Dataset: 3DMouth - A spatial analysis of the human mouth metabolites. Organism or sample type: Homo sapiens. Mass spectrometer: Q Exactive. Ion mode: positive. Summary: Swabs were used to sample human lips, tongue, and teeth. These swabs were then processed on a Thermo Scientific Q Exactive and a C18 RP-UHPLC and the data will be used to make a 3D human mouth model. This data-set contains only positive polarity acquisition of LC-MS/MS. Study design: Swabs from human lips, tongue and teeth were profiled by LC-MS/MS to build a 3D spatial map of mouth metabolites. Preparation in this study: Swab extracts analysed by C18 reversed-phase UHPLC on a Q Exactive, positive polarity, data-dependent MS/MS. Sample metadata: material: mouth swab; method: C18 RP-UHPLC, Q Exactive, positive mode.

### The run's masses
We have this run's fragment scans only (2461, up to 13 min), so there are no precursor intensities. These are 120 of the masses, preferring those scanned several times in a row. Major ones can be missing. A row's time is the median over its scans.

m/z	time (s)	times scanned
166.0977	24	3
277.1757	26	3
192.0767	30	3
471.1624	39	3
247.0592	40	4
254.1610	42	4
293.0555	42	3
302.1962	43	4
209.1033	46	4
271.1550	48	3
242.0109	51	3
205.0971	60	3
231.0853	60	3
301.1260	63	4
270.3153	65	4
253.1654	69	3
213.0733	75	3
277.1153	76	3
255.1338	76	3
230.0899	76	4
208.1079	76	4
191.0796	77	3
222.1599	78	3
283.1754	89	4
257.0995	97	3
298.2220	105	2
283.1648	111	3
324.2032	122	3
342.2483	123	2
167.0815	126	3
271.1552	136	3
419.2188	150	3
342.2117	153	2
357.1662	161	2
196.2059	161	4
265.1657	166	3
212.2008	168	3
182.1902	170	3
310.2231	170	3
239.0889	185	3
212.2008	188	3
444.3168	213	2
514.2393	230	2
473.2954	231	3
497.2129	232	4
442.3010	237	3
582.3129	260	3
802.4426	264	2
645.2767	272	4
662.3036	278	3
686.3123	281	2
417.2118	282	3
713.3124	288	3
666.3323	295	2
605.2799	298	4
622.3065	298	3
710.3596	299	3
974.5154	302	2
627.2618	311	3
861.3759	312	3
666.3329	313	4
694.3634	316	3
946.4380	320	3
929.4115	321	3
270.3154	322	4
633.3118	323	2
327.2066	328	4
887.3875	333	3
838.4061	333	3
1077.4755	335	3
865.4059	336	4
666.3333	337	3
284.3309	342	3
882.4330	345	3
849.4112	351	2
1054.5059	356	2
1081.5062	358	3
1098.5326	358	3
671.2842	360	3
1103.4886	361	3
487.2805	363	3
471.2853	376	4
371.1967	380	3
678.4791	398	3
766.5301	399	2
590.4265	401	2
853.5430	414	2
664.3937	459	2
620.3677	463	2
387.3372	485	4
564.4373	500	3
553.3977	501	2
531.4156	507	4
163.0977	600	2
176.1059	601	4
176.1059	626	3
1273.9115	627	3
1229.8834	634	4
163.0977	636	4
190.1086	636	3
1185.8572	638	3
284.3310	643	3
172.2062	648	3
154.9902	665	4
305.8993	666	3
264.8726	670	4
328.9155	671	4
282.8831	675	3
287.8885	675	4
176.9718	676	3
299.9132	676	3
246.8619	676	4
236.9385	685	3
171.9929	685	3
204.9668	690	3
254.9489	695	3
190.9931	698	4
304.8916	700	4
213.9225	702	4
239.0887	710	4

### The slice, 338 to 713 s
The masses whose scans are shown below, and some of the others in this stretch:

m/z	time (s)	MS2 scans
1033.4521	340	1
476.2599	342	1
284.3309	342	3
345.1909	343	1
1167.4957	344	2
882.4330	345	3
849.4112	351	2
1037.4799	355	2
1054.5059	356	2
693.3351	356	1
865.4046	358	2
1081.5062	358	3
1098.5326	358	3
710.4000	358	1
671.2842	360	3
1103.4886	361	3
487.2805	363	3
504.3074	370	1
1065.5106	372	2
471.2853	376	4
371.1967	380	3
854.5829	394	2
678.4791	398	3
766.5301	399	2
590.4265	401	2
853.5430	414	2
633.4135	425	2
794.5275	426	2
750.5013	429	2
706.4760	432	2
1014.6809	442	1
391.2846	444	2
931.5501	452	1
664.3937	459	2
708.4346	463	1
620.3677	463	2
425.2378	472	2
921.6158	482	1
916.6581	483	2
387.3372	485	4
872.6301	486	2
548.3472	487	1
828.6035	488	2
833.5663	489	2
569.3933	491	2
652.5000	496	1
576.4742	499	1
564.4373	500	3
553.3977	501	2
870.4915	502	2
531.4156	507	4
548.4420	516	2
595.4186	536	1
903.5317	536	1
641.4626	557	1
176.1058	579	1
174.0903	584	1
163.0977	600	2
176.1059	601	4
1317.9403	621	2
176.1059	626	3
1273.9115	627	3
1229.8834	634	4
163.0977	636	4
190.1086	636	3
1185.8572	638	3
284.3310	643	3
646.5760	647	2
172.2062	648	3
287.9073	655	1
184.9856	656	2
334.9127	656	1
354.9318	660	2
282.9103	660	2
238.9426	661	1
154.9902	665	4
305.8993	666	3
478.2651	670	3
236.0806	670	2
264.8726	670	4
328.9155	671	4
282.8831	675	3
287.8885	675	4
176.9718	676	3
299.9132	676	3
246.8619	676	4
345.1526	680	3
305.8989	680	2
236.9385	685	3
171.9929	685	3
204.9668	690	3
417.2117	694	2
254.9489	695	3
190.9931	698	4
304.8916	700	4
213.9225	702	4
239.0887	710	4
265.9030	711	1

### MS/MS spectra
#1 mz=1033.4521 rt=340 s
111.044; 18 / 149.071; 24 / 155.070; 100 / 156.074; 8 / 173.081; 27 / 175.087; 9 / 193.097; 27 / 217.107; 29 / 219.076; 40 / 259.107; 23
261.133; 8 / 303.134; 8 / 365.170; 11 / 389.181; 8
Ion formula probably C46H74NaO24+. This ion alone may not settle the call. (p = 0.70).
Annotated peaks: 111.044 C6H7O2+

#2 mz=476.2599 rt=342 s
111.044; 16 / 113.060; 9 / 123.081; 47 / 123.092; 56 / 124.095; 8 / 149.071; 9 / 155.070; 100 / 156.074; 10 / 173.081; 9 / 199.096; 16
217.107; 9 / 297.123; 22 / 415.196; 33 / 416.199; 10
Small ions: 123.092 C7H11N2+. Formula: undetermined. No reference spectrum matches.

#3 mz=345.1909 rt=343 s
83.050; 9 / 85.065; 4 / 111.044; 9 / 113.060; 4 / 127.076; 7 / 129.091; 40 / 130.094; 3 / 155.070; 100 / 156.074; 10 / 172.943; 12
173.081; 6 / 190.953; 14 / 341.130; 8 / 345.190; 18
Ranked ion formulas (unconfirmed): C17H29O7+, score 0.33. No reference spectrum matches.

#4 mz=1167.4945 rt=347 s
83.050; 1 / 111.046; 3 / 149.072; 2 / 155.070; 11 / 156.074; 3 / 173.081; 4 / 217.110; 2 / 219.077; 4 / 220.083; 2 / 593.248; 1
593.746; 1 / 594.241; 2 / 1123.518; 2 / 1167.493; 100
Small ions: 111.046 C6H7O2+, 83.050 C5H7O+. Formula: undetermined. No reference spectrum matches.

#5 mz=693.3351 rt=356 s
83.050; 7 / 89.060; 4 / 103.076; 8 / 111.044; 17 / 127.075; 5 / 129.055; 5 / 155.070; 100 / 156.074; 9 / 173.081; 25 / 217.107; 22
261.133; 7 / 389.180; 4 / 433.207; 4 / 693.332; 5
Ion C32H53O16+, likely [M+H]+ of C32H52O16; structure open. (p = 0.77).
Annotated peaks: 83.050 C5H7O+; 89.060 C4H9O2+; 103.076 C5H11O2+; 111.044 C6H7O2+; 127.075 C7H11O2+; 129.055 C6H9O3+; 217.107 C10H17O5+; 261.133 C12H21O6+; 389.180 C18H29O9+; 433.207 C20H33O10+; 693.332 precursor

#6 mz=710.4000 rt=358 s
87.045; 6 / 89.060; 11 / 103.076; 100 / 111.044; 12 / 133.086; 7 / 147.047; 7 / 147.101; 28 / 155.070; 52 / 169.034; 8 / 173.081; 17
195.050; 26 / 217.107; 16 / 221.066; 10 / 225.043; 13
Small ions: 89.060 C4H9O2+, 87.045 C4H7O2+. Ranked ion formulas (unconfirmed): C33H60NO15+, score 0.09. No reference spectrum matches.

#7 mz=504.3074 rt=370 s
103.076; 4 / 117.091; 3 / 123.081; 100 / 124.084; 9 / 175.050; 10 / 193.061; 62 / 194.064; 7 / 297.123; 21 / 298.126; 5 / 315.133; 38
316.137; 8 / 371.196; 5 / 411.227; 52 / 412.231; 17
Ion C27H42N3O6+, likely [M+NH4]+ of C27H38N2O6; structure open. (p = 0.88).
Annotated peaks: 103.076 C5H11O2+; 123.081 C8H11O+; 175.050 C9H7N2O2+; 193.061 C9H9N2O3+; 315.133 C17H19N2O4+; 371.196 C21H27N2O4+; 411.227 C24H31N2O4+

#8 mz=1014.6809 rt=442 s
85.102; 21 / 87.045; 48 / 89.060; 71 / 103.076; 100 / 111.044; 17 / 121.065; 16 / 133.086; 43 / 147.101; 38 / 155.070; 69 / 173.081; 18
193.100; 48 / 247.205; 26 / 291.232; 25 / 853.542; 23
Small ions: 89.060 C4H9O2+, 87.045 C4H7O2+, 85.102 C6H13+. Often a marker: 89.060 (polyethylene glycol unit); isomers are possible. Formula: undetermined. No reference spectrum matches.

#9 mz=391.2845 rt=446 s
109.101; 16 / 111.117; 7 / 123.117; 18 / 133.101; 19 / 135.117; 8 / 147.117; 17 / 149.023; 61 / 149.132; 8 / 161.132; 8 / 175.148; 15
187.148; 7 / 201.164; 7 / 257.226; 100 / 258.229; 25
Tentatively CC(C)C1=CC2=CCC3C(C)(C(=O)OCCOCCO)CCCC3(C)C2CC1 or a related isomer (C24H38O4, [M+H]+). (p = 0.51). Class: Prenol lipids.
Annotated peaks: 109.101 C8H13+; 111.117 C8H15+; 123.117 C9H15+; 135.117 C10H15+; 147.117 C11H15+; 149.023 C8H5O3+; 149.132 C11H17+; 161.132 C12H17+; 175.148 C13H19+; 187.148 C14H19+; 201.164 C15H21+; 257.226 C19H29+
Chance of each structure for C24H38O4 [M+H]+: 18% CC(C)C1=CC2=CCC3C(C)(C(=O)OCCOCCO)CCCC3(C)C2CC1; 82% other

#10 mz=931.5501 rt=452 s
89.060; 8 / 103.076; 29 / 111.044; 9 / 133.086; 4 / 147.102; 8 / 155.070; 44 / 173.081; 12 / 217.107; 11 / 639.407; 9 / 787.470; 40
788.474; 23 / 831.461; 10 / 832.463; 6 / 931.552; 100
Small ions: 89.060 C4H9O2+. Often a marker: 89.060 (polyethylene glycol unit); isomers are possible. Formula: undetermined. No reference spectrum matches.

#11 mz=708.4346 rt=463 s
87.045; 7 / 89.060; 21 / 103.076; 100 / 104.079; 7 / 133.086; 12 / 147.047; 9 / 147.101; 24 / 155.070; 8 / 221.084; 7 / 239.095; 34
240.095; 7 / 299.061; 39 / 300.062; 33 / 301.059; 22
Small ions: 89.060 C4H9O2+, 87.045 C4H7O2+. Often a marker: 89.060 (polyethylene glycol unit); isomers are possible. Formula: undetermined. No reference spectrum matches.

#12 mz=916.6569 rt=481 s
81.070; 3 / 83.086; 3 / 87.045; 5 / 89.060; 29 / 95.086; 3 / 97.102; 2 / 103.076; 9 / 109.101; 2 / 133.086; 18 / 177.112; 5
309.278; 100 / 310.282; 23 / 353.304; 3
[M+NH4]+ of C46H90O16; probably CCCCCCCCC=CCCCCCCCC(=O)OCCOCCOCCOCCOCCOCCOCCOCCOCCOCCOCCOCCOCCOCCO or a near isomer. (p = 0.73).
Annotated peaks: 87.045 C4H7O2+; 89.060 C4H9O2+; 103.076 C5H11O2+; 177.112 C8H17O4+; 309.278 C20H37O2+

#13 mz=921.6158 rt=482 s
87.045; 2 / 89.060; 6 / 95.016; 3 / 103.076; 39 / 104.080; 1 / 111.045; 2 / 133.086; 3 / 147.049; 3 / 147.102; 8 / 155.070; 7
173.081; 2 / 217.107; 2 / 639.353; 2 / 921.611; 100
Comes out with scan 12, and together they fit one molecule, C46H90O16, as [M+NH4]+ there and [M+Na]+ here. [M+Na]+ of C46H90O16; probably CCCCCCCCC=CCCCCCCCC(=O)OCCOCCOCCOCCOCCOCCOCCOCCOCCOCCOCCOCCOCCOCCO or a near isomer. This ion alone may not settle the call. (p = 0.70).
Annotated peaks: 87.045 C4H7O2+; 89.060 C4H9O2+; 103.076 C5H11O2+; 111.045 C6H7O2+; 147.102 C7H15O3+; 639.353 C28H56NaO14+; 921.611 precursor

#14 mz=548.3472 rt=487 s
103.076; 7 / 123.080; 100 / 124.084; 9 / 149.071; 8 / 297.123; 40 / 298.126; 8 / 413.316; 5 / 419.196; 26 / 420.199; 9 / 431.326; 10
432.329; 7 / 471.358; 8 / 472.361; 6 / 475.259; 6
Ion formula probably C33H46N3O4+. (p = 0.50).
Annotated peaks: 103.076 C5H11O2+; 123.080 C8H11O+; 149.071 C8H9N2O+; 297.123 C17H17N2O3+; 413.316 C26H41N2O2+; 419.196 C25H27N2O4+; 432.329 C30H42NO+; 475.259 C29H35N2O4+ (C4H11N lost)

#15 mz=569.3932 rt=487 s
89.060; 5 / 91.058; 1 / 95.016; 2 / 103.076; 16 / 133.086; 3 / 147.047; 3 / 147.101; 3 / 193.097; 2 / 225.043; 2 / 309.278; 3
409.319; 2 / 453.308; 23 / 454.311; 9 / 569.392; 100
Ion formula probably C32H54N2NaO5+. This ion alone may not settle the call. (p = 0.83).
Annotated peaks: 103.076 C5H11O2+; 147.101 C7H15O3+; 409.319 C25H42N2NaO+; 453.308 C26H42N2NaO3+; 569.392 precursor

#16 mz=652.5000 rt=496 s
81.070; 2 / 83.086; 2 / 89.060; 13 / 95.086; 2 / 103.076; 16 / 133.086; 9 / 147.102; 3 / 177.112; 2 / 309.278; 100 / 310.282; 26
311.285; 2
Tentatively CCCCCCCCC=CCCCCCCCC(=O)OCCOCCOCCOCCOCCOCCOCCOCCO or a related isomer (C34H66O10, [M+NH4]+). (p = 0.58). Class: Fatty Acyls.
Annotated peaks: 103.076 C5H11O2+; 309.278 C20H37O2+

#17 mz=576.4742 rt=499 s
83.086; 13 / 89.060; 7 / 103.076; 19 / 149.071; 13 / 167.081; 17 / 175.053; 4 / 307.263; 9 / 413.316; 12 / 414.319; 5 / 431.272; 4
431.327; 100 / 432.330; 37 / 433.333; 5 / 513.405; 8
Small ions: 89.060 C4H9O2+, 83.086 C6H11+. Formula: undetermined. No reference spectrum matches.

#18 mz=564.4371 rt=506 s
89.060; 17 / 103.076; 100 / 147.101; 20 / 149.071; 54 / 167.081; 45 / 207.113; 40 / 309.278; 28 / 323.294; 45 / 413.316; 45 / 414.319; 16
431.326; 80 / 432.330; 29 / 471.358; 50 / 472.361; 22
Ion formula probably C32H58N3O5+. This ion alone may not settle the call. (p = 0.71).
Annotated peaks: 103.076 C5H11O2+; 147.101 C7H15O3+; 149.071 C8H9N2O+; 167.081 C8H11N2O2+; 207.113 C11H15N2O2+; 309.278 C20H37O2+; 323.294 C21H39O2+; 431.326 C26H43N2O3+; 471.358 C29H47N2O3+

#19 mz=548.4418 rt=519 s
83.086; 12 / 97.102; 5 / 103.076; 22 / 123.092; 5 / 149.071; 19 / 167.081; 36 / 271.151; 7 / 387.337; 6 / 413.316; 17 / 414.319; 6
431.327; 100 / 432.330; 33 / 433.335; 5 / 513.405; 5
Ion C32H58N3O4+, likely [M+NH4]+ of C32H54N2O4; structure open. (p = 0.90).
Annotated peaks: 83.086 C6H11+; 97.102 C7H13+; 103.076 C5H11O2+; 123.092 C7H11N2+; 149.071 C8H9N2O+; 167.081 C8H11N2O2+; 387.337 C25H43N2O+; 431.327 C26H43N2O3+; 513.405 C32H53N2O3+ (H2O + NH3 lost)

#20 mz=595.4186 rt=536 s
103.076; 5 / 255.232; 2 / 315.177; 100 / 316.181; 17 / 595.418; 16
Ion formula probably C32H60NaO8+. This ion alone may not settle the call. (p = 0.51).
Annotated peaks: 103.076 C5H11O2+; 595.418 precursor

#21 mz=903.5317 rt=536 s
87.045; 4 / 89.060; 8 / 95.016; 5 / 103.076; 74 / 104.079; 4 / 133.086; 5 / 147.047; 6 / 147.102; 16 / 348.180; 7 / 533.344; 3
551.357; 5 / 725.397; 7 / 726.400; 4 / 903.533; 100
Small ions: 89.060 C4H9O2+, 87.045 C4H7O2+. Formula: undetermined. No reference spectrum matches.

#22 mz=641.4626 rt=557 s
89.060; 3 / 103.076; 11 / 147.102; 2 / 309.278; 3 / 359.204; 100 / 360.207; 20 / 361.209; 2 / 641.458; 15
Ion formula probably C34H66NaO9+. (p = 0.51).
Annotated peaks: 103.076 C5H11O2+; 359.204 C16H32NaO7+; 641.458 precursor

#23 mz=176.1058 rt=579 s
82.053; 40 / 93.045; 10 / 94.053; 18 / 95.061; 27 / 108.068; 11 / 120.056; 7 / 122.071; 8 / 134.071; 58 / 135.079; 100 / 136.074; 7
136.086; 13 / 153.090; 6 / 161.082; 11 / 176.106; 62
Formula: undetermined. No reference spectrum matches.

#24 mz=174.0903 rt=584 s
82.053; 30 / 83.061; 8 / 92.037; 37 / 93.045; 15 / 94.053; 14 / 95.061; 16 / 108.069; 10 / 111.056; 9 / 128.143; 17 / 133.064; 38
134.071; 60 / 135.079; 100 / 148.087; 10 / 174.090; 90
Formula: undetermined. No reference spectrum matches.

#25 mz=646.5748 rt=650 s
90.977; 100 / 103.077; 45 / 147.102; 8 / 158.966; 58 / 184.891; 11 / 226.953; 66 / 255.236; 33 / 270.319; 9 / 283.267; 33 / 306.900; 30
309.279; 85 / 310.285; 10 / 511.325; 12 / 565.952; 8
Reads as inorganic or metal-containing ion. This scan alone may not settle the call. (p = 0.78)

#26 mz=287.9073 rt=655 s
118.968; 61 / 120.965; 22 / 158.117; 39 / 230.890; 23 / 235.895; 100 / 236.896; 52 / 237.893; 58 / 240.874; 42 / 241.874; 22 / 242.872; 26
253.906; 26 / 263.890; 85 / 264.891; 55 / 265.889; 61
Reads as inorganic or metal-containing ion. (p = 0.80)

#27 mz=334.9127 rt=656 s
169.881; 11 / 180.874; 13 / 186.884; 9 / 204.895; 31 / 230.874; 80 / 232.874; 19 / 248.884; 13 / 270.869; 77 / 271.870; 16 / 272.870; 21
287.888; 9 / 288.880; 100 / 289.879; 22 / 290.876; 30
Reads as inorganic or metal-containing ion. (p = 0.80)

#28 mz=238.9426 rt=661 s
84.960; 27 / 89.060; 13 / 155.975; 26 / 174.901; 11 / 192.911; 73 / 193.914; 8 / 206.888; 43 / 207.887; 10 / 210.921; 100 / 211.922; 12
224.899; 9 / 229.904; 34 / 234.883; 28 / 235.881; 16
Reads as inorganic or metal-containing ion. (p = 0.80)

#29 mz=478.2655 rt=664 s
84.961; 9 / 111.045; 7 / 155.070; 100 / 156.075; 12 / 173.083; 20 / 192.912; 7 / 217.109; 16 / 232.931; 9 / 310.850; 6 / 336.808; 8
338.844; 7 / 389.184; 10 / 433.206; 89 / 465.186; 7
Small ions: 111.045 C6H7O2+. Ranked ion formulas (unconfirmed): C22H40NO10+, score 0.32. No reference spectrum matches.

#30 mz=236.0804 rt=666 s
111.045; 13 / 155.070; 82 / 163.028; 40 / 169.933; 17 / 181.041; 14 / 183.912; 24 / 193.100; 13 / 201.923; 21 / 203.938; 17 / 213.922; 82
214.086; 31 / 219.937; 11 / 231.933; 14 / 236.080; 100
Formula: undetermined. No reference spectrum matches.

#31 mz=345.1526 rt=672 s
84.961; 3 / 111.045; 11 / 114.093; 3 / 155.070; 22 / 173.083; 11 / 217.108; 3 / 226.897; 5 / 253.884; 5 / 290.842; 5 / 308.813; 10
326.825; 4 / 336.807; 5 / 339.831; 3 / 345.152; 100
Small ions: 114.093 C6H12NO+, 111.045 C6H7O2+. Formula: undetermined. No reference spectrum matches.

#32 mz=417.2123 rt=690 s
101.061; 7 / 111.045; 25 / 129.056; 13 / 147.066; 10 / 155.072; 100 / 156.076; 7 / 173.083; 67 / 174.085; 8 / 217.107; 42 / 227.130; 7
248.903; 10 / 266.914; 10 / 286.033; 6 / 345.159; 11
Ion formula probably C20H33O9+. This scan alone may not settle the call. Some main peaks are unassigned, so the spectrum may be mixed.

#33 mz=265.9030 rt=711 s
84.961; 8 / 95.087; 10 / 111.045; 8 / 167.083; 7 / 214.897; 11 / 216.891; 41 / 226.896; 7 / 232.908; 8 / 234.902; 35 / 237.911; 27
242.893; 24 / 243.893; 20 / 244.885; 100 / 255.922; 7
Reads as inorganic or metal-containing ion. (p = 0.80)

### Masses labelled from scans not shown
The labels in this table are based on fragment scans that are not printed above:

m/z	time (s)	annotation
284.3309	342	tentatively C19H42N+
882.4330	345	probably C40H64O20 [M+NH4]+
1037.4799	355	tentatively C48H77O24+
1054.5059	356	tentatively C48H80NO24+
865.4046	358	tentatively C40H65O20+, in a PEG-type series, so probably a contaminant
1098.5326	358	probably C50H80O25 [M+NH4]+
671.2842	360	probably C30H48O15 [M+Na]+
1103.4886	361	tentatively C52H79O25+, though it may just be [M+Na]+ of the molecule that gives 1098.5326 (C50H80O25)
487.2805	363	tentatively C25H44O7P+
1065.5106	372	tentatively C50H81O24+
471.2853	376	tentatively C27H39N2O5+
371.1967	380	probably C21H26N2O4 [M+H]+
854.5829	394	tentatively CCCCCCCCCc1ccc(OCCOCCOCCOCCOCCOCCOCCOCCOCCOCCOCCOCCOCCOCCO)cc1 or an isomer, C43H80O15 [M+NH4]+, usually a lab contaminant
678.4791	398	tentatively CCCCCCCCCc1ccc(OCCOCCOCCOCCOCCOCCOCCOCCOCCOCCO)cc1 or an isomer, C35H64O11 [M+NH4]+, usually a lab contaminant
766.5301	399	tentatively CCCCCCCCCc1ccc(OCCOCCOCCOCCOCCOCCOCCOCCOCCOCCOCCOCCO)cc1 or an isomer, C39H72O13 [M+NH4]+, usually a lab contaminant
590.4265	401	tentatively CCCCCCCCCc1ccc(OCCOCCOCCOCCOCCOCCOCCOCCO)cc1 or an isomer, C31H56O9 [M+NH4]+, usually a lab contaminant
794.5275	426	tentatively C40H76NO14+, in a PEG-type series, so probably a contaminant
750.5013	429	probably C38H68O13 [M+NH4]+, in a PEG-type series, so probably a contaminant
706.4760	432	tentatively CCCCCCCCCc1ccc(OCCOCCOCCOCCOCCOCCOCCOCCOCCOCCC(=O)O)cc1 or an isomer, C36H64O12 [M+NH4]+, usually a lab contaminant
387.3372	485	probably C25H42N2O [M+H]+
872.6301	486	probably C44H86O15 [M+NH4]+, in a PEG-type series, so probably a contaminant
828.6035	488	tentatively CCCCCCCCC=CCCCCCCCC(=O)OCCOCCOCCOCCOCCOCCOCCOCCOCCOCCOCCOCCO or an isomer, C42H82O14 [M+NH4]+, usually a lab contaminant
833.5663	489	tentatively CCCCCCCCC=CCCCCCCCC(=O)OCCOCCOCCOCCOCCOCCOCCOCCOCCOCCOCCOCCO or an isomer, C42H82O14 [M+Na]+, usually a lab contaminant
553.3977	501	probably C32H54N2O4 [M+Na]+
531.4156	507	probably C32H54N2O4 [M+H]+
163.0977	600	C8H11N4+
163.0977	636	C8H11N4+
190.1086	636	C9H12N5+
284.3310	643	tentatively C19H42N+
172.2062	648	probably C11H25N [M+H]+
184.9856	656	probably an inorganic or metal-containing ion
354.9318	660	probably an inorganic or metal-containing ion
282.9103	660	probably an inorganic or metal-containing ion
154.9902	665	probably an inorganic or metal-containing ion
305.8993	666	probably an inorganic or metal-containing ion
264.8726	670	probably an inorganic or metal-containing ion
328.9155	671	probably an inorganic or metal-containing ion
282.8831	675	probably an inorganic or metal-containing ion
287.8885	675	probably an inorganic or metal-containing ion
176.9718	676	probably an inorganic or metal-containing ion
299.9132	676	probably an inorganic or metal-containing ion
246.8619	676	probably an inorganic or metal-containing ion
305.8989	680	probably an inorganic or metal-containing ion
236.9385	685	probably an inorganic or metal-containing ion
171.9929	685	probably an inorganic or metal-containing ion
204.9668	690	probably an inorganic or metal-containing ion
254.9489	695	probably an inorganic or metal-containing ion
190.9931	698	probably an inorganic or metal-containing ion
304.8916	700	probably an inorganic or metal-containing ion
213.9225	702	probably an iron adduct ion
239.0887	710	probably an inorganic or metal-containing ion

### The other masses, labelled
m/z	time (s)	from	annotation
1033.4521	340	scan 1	tentatively C46H74NaO24+
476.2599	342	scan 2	unlabelled
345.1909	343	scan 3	unlabelled
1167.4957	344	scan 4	unlabelled
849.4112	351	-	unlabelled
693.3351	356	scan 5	probably C32H52O16 [M+H]+
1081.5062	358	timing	probably [M+H]+ of the molecule that gives 1098.5326 (C50H80O25)
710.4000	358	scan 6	unlabelled
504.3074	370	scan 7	probably C27H38N2O6 [M+NH4]+
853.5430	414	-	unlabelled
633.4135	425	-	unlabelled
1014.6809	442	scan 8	unlabelled
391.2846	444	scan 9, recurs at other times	tentatively CC(C)C1=CC2=CCC3C(C)(C(=O)OCCOCCO)CCCC3(C)C2CC1 or an isomer, C24H38O4 [M+H]+ (perhaps background, or a peak's tail)
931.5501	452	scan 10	unlabelled
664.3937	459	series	probably a PEG-type polymer or detergent, one of a series with steps of C2H4O
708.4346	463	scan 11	unlabelled
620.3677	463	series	probably a PEG-type polymer or detergent, one of a series with steps of C2H4O
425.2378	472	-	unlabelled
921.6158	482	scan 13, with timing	probably [M+Na]+ of the molecule that gives 916.6581 (C46H90O16), usually a lab contaminant
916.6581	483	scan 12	likely CCCCCCCCC=CCCCCCCCC(=O)OCCOCCOCCOCCOCCOCCOCCOCCOCCOCCOCCOCCOCCOCCO or an isomer, C46H90O16 [M+NH4]+, usually a lab contaminant
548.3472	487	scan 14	tentatively C33H46N3O4+
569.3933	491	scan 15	tentatively C32H54N2NaO5+
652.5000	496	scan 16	tentatively CCCCCCCCC=CCCCCCCCC(=O)OCCOCCOCCOCCOCCOCCOCCOCCO or an isomer, C34H66O10 [M+NH4]+, usually a lab contaminant
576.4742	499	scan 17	unlabelled
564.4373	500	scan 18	tentatively C32H58N3O5+
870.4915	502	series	probably a PEG-type polymer or detergent, one of a series with steps of C2H4O
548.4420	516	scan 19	probably C32H54N2O4 [M+NH4]+
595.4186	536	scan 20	tentatively C32H60NaO8+
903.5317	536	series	probably a PEG-type polymer or detergent, one of a series with steps of C2H4O
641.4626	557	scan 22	tentatively C34H66NaO9+
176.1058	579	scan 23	unlabelled
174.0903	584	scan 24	unlabelled
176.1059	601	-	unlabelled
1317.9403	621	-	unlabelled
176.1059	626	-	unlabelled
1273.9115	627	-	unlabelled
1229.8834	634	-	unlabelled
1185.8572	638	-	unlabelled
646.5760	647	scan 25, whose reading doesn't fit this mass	unlabelled
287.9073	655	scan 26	probably an inorganic or metal-containing ion
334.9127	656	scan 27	probably an inorganic or metal-containing ion
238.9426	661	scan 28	probably an inorganic or metal-containing ion
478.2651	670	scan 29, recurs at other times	unlabelled (perhaps background, or a peak's tail)
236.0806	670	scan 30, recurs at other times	unlabelled (perhaps background, or a peak's tail)
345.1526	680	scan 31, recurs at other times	unlabelled (perhaps background, or a peak's tail)
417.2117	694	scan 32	tentatively C20H33O9+ (the spectrum may be mixed)
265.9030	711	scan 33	probably an inorganic or metal-containing ion

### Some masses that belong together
- At 358 s, 2 masses probably come from one molecule, C50H80O25: 1098.5326 [M+NH4]+ and 1081.5062 [M+H]+.
- At 483 s, 2 masses probably come from one molecule, likely CCCCCCCCC=CCCCCCCCC(=O)OCCOCCOCCOCCOCCOCCOCCOCCOCCOCCOCCOCCOCCOCCO or an isomer (C46H90O16), usually a lab contaminant: 916.6581 [M+NH4]+ and 921.6158 [M+Na]+.